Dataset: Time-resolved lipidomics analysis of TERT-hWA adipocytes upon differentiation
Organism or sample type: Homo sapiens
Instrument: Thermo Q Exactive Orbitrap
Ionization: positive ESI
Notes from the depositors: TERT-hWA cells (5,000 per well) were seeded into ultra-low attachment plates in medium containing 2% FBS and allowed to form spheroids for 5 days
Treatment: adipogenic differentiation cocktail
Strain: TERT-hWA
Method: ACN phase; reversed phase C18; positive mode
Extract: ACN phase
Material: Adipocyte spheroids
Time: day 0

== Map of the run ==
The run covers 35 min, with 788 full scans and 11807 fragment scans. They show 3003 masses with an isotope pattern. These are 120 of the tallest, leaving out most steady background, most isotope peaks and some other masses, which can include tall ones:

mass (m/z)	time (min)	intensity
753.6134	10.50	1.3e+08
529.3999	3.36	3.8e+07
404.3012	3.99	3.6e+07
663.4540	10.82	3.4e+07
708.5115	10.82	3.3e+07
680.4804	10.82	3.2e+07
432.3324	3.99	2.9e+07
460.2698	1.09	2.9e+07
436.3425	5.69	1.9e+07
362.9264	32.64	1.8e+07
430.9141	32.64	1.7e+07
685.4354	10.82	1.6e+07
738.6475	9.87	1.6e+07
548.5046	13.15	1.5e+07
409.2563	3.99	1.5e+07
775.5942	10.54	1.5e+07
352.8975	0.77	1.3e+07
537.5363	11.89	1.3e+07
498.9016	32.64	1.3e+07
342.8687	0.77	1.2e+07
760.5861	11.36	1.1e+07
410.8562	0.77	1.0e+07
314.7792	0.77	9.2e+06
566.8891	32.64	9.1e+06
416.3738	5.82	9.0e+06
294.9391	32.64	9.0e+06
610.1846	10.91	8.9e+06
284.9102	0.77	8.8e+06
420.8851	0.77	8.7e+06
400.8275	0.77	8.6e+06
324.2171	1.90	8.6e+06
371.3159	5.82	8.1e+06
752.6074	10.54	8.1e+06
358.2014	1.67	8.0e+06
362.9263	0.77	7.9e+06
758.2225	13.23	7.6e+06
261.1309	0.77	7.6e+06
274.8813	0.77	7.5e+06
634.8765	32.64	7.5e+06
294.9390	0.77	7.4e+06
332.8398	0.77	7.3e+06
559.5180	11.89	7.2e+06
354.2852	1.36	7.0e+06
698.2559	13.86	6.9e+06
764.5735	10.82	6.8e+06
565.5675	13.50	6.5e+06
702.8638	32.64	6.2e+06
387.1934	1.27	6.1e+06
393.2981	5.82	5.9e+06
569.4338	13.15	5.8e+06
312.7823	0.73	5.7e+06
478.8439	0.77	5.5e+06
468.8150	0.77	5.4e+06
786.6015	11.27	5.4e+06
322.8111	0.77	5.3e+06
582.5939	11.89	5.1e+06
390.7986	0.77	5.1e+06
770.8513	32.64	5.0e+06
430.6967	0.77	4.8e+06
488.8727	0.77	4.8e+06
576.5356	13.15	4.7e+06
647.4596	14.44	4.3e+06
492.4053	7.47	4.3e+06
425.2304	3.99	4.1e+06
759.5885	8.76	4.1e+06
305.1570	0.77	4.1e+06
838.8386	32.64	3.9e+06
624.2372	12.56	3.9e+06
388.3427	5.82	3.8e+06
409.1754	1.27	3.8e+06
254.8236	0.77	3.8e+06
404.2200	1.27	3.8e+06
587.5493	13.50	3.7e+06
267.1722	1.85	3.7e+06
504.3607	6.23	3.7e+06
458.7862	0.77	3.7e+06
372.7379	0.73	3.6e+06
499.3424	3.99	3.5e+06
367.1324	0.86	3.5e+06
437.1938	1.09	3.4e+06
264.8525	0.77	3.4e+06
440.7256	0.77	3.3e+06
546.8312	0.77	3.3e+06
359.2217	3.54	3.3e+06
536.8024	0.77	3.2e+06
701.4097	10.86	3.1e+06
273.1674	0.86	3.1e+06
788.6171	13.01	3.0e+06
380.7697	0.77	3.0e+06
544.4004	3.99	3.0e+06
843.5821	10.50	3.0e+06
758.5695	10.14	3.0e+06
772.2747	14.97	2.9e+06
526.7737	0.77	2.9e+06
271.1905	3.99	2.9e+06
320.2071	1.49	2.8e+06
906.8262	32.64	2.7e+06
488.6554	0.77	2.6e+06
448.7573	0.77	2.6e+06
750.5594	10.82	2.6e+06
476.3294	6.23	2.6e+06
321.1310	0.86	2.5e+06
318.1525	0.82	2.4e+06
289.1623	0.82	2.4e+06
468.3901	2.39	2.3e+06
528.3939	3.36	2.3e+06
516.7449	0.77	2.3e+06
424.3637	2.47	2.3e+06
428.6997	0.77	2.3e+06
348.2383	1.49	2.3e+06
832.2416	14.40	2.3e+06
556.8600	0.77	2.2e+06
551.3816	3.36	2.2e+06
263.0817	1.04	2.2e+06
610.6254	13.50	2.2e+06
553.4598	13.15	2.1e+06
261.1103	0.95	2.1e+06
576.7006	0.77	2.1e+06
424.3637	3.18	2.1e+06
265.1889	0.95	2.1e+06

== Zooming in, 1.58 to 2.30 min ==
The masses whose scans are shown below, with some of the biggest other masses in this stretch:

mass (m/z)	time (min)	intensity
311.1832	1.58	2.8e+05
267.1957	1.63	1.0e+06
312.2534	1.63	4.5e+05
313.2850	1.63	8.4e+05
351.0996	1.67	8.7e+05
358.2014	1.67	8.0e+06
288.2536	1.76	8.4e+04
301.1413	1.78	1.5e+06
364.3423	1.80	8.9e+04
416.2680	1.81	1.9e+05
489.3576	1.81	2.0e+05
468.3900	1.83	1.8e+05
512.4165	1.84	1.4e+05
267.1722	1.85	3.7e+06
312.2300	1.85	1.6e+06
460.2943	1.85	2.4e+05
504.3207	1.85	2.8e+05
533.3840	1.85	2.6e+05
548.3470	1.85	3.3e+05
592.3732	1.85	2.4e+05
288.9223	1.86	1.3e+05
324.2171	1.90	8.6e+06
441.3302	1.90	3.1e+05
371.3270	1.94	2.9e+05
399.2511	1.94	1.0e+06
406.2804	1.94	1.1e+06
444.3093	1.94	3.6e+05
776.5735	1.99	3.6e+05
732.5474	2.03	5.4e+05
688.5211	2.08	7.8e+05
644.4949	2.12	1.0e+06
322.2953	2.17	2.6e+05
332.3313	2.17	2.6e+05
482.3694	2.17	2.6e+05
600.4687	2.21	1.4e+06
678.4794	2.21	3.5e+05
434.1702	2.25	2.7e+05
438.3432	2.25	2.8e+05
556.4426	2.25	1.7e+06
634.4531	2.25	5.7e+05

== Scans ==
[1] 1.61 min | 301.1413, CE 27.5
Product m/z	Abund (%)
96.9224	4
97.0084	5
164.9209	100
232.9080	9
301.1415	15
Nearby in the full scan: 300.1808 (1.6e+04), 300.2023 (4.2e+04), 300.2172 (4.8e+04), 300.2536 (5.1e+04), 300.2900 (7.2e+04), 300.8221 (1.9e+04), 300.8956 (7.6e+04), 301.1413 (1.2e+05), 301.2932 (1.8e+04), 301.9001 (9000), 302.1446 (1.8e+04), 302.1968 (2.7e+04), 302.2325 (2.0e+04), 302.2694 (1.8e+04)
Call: The ion is C16H22NaO4+. Another ion of the same compound would help confirm this. Much of the strong signal is not assigned to this ion. The spectrum may be mixed.

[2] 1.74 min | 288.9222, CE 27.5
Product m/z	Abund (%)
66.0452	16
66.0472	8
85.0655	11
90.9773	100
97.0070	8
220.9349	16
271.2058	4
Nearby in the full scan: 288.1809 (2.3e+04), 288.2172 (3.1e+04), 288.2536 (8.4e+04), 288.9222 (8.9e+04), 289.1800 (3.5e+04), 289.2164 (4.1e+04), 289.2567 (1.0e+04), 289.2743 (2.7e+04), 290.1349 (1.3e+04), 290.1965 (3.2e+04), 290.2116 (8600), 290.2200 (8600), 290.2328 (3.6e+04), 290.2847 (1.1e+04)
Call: Likely inorganic or metal-containing ion. A better scan would help confirm this. The spectrum may be mixed.

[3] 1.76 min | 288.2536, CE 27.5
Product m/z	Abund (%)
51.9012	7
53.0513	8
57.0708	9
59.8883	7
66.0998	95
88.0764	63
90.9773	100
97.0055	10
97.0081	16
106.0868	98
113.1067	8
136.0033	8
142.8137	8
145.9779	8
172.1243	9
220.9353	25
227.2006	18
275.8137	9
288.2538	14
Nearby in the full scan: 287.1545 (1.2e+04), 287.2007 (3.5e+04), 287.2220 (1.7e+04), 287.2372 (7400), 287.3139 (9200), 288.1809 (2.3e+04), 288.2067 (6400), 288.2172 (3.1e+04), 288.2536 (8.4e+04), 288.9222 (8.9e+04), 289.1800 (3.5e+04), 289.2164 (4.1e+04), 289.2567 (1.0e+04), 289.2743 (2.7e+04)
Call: Ion formula probably C16H34NO3+. This spectrum alone may not be enough to confirm it. Much of the strong signal is not assigned to this ion.

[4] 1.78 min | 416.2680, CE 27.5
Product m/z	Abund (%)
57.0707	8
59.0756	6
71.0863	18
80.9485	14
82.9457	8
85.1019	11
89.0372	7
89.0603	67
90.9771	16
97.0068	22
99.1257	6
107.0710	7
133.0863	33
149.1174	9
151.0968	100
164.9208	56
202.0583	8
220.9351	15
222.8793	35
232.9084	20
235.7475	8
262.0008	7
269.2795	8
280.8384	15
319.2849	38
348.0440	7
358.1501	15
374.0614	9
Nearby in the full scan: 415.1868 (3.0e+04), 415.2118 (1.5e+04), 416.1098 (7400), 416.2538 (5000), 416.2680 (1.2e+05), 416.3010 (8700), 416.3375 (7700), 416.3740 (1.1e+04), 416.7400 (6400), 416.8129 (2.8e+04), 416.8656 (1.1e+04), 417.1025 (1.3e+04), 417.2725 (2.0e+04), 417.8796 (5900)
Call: [M+NH4]+ of C18H38O7S; a weak lead is 2-[2-(2-dodecoxyethoxy)ethoxy]ethyl hydrogen sulfate, CCCCCCCCCCCCOCCOCCOCCOS(=O)(=O)O or something close to it. Likely class: Organic sulfuric acids and derivatives.
Peak formulas, by exact mass:
57.0707 C4H9+
71.0863 C5H11+
85.1019 C6H13+
89.0603 C4H9O2+
107.0710 C4H11O3+
133.0863 C6H13O3+
149.1174 C7H17O3+
151.0968 C6H15O4+
319.2849 C18H39O4+

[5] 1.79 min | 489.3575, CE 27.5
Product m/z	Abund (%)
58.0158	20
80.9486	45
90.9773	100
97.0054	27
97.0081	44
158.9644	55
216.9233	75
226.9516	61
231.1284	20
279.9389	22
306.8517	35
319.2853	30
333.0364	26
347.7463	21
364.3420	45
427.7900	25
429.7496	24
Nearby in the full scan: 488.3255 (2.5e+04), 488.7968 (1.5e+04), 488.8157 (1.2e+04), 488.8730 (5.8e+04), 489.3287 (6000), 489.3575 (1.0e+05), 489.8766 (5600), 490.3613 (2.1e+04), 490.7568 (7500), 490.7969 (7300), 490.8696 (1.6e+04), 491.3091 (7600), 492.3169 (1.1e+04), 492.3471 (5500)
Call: Ion formula probably C30H49O5+. This spectrum alone may not be enough to confirm it. Much of the strong signal is not assigned to this ion.

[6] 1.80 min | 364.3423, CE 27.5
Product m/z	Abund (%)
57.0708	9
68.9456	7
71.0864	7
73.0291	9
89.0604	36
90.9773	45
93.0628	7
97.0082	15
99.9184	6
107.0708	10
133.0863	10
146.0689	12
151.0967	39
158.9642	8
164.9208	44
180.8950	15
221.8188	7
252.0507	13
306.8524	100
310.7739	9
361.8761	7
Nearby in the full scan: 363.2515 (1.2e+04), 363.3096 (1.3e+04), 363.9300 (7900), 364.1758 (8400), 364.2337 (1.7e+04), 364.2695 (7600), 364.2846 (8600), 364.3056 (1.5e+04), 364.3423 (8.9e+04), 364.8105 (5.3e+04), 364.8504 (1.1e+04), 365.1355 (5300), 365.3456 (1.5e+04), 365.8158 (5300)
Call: Ion formula probably C20H46NO4+. Much of the strong signal is not assigned to this ion. The spectrum may be mixed.

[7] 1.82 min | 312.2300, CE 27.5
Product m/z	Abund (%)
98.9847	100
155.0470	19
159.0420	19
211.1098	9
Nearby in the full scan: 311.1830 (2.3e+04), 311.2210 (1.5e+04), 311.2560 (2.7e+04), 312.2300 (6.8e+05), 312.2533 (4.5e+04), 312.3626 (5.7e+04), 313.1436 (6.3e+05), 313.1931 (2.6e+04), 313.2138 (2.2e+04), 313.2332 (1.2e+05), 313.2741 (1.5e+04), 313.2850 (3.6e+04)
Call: Ion C14H35NO4P+, likely [M+NH4]+ of C14H31O4P; structure open. Likely class: Organic phosphoric acids and derivatives.
Ranked candidates for C14H31O4P [M+NH4]+:
dibutyl hexyl phosphate, CCCCCCOP(=O)(OCCCC)OCCCC (0.11)
butyl ethyl octyl phosphate, CCCCCCCCOP(=O)(OCC)OCCCC (0.04)
other (0.85)
Peak formulas, by exact mass:
98.9847 H4O4P+
155.0470 C4H12O4P+
211.1098 C8H20O4P+

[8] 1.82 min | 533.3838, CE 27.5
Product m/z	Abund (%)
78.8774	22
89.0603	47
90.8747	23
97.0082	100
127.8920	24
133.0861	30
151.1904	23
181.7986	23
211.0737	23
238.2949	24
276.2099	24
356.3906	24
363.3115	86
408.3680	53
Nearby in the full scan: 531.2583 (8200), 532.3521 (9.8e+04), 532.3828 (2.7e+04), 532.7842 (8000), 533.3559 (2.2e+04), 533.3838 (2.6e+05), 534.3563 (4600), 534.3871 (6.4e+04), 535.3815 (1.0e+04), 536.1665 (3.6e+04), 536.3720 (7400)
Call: Fragments with one fitting formula: 133.0861 C6H13O3+, 89.0603 C4H9O2+.

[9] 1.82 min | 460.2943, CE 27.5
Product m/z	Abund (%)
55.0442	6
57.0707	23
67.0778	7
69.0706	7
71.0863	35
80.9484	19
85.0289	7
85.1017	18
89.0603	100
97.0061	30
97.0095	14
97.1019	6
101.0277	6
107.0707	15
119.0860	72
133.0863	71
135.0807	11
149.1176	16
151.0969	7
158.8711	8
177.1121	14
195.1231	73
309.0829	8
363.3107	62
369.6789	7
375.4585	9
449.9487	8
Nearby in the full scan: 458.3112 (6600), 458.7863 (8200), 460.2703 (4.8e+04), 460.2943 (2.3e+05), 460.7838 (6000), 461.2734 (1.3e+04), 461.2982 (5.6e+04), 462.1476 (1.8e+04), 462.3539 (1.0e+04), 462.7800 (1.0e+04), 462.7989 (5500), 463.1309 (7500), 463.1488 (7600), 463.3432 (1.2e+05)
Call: Ion formula probably C20H46NO8S+.
Ranked candidates for C20H42O8S [M+NH4]+:
CCCCCCCCCCCCOCCOCCOCCOCCOS(=O)(=O)O (0.44)
other (0.56)
Peak formulas, by exact mass:
57.0707 C4H9+
69.0706 C5H9+
71.0863 C5H11+
85.0289 C4H5O2+
85.1017 C6H13+
89.0603 C4H9O2+
97.1019 C7H13+
107.0707 C4H11O3+
119.0860 C9H11+
133.0863 C6H13O3+
135.0807 C9H11O+
149.1176 C7H17O3+
151.0969 C6H15O4+
177.1121 C8H17O4+
195.1231 C8H19O5+
363.3107 C20H43O5+

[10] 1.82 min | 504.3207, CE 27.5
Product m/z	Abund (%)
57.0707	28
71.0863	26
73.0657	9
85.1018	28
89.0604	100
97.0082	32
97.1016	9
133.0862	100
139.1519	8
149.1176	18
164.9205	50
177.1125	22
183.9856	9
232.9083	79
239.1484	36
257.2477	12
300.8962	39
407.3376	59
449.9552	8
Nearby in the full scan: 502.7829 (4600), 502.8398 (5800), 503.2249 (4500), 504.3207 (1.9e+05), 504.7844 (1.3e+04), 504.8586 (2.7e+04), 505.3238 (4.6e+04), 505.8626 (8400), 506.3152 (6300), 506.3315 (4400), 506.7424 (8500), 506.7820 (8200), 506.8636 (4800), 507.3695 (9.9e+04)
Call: [M+NH4]+ of C22H46O9S; a weak lead is C12-alkyl-5-ethoxy-sulfate, CCCCCCCCCCCCOCCOCCOCCOCCOCCOS(=O)(=O)O or something close to it.
Peak formulas, by exact mass:
57.0707 C4H9+
71.0863 C5H11+
73.0657 C4H9O+
85.1018 C6H13+
89.0604 C4H9O2+
97.1016 C7H13+
133.0862 C6H13O3+
149.1176 C7H17O3+
177.1125 C8H17O4+
257.2477 C16H33O2+
407.3376 C22H47O6+

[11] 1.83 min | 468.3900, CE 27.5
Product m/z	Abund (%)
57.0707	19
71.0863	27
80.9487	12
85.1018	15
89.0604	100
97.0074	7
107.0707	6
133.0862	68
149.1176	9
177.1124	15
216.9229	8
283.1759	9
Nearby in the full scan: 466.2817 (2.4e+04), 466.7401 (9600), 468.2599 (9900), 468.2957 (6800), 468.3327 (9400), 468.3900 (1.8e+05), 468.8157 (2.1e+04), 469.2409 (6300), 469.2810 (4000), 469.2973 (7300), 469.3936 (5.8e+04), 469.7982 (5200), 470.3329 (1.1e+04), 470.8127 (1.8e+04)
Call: [M+NH4]+ of C24H50O7; a weak lead is Hexaethylene glycol monododecyl ether, CCCCCCCCCCCCOCCOCCOCCOCCOCCOCCO or something close to it. Likely class: Organooxygen compounds.
Ranked candidates for C24H50O7 [M+NH4]+:
Hexaethylene glycol monododecyl ether, CCCCCCCCCCCCOCCOCCOCCOCCOCCOCCO (0.33)
other (0.67)
Peak formulas, by exact mass:
57.0707 C4H9+
71.0863 C5H11+
85.1018 C6H13+
107.0707 C4H11O3+
149.1176 C7H17O3+
283.1759 C12H27O7+

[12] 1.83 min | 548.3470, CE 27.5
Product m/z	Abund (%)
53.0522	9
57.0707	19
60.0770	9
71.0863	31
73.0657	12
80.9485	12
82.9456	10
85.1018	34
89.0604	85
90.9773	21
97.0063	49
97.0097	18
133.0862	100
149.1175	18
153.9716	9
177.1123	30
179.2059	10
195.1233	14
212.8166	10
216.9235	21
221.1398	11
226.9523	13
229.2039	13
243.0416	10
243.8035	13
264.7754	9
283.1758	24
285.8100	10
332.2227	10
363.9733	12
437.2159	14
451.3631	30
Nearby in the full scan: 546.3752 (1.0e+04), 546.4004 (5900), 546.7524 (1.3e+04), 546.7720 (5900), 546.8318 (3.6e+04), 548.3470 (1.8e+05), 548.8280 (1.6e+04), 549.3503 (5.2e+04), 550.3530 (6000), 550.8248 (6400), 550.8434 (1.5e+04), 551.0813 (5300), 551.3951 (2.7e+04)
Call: [M+NH4]+ of C24H50O10S; a weak lead is CCCCCCCCCCCCOCCOCCOCCOCCOCCOCCOS(=O)(=O)O or something close to it. Likely class: Organic sulfuric acids and derivatives. A better scan would help confirm this.
Peak formulas, by exact mass:
57.0707 C4H9+
71.0863 C5H11+
73.0657 C4H9O+
85.1018 C6H13+
89.0604 C4H9O2+
133.0862 C6H13O3+
149.1175 C7H17O3+
177.1123 C8H17O4+
195.1233 C8H19O5+
221.1398 C10H21O5+
283.1758 C12H27O7+
451.3631 C24H51O7+

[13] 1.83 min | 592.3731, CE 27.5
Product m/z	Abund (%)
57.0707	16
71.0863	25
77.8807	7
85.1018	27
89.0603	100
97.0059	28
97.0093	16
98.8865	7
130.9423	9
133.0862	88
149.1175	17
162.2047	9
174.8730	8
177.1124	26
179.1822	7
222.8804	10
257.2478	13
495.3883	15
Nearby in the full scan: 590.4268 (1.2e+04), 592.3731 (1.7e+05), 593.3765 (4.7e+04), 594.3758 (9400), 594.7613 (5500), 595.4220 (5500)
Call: [M+NH4]+ of C26H54O11S; a weak lead is CCCCCCCCCCCCOCCOCCOCCOCCOCCOCCOCCOS(=O)(=O)O or something close to it. Likely class: Organic sulfuric acids and derivatives.
Peak formulas, by exact mass:
57.0707 C4H9+
71.0863 C5H11+
85.1018 C6H13+
89.0603 C4H9O2+
133.0862 C6H13O3+
149.1175 C7H17O3+
177.1124 C8H17O4+
257.2478 C16H33O2+

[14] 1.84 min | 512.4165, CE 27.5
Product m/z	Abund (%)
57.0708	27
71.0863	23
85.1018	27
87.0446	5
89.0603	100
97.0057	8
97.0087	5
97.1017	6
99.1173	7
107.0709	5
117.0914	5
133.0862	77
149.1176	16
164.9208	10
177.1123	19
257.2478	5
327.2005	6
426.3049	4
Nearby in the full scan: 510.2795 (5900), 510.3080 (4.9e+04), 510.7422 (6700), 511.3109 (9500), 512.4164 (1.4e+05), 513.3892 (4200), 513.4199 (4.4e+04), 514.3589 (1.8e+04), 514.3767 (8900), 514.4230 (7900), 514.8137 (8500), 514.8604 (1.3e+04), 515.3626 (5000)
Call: Ion C26H58NO8+, likely [M+NH4]+ of C26H54O8; structure open. Likely class: Organooxygen compounds.
Ranked candidates for C26H54O8 [M+NH4]+:
Dodecylheptaglycol, CCCCCCCCCCCCOCCOCCOCCOCCOCCOCCOCCO (0.32)
CCCCCCCCCCC(C)OCCOCCOCCOCCOCCOCCOCCO (in silico) (0.04)
other (0.64)
Peak formulas, by exact mass:
57.0708 C4H9+
71.0863 C5H11+
85.1018 C6H13+
87.0446 C4H7O2+
89.0603 C4H9O2+
97.1017 C7H13+
99.1173 C7H15+
107.0709 C4H11O3+
117.0914 C6H13O2+
133.0862 C6H13O3+
149.1176 C7H17O3+
177.1123 C8H17O4+
257.2478 C16H33O2+

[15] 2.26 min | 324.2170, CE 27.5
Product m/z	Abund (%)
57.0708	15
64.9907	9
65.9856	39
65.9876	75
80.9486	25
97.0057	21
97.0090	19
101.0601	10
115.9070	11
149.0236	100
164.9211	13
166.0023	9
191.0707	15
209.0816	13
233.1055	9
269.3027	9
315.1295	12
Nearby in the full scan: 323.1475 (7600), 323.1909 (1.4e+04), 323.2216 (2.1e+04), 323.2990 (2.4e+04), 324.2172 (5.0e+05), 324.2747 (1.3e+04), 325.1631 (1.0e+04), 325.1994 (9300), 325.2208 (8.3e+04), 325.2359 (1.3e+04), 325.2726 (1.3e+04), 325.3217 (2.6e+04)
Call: Ion C18H30NO4+, likely [M+NH4]+ of C18H26O4; structure open. Much of the strong signal is not assigned to this ion.

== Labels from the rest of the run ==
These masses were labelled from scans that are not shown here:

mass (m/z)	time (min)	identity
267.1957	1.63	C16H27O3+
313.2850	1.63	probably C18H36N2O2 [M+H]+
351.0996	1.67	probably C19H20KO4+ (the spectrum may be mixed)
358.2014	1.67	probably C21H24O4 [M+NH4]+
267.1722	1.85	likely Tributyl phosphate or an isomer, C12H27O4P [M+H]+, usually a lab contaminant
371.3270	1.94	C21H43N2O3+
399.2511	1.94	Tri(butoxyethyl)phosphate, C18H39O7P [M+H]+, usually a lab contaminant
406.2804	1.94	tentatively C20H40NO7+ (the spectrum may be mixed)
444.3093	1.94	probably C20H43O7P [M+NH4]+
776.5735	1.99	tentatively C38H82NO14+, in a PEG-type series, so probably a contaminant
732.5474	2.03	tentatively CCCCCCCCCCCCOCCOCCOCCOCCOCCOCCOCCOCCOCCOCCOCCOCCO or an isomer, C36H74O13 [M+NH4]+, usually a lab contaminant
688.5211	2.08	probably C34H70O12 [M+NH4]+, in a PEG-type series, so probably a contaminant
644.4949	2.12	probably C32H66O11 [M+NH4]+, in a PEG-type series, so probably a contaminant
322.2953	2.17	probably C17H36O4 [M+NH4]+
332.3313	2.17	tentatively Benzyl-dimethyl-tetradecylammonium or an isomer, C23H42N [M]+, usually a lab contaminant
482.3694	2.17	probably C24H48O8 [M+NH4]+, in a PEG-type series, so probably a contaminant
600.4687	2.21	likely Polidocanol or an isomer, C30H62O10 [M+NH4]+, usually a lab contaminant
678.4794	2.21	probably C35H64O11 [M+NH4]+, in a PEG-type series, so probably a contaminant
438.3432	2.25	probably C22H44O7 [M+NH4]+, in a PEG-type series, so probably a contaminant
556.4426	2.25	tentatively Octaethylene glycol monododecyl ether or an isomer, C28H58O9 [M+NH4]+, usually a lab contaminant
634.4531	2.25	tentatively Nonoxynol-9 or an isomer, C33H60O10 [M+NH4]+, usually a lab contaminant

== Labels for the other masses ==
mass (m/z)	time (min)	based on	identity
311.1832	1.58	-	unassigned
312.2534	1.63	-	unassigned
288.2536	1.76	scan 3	tentatively C16H34NO3+ (the spectrum may be mixed)
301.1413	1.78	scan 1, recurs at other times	probably C16H22NaO4+ (the spectrum may be mixed) (perhaps background, or a peak's tail)
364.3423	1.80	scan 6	tentatively C20H46NO4+ (the spectrum may be mixed)
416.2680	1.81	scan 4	tentatively 2-[2-(2-dodecoxyethoxy)ethoxy]ethyl hydrogen sulfate or an isomer, C18H38O7S [M+NH4]+, usually a lab contaminant
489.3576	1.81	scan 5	tentatively C30H49O5+ (the spectrum may be mixed)
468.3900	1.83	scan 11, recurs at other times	tentatively Hexaethylene glycol monododecyl ether or an isomer, C24H50O7 [M+NH4]+, usually a lab contaminant (perhaps background, or a peak's tail)
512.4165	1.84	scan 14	probably C26H54O8 [M+NH4]+
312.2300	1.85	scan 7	probably C14H31O4P [M+NH4]+
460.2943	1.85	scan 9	tentatively C20H46NO8S+
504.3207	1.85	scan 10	tentatively C12-alkyl-5-ethoxy-sulfate or an isomer, C22H46O9S [M+NH4]+, usually a lab contaminant
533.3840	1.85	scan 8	unassigned
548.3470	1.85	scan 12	tentatively CCCCCCCCCCCCOCCOCCOCCOCCOCCOCCOS(=O)(=O)O or an isomer, C24H50O10S [M+NH4]+, usually a lab contaminant
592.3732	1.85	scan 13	tentatively CCCCCCCCCCCCOCCOCCOCCOCCOCCOCCOCCOS(=O)(=O)O or an isomer, C26H54O11S [M+NH4]+, usually a lab contaminant
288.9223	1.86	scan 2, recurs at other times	probably an inorganic or metal-containing ion (perhaps background, or a peak's tail)
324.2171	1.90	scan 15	probably C18H26O4 [M+NH4]+ (the spectrum may be mixed)
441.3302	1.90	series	probably a PEG-type polymer or detergent, one of a series 44.026 Da apart in neutral mass
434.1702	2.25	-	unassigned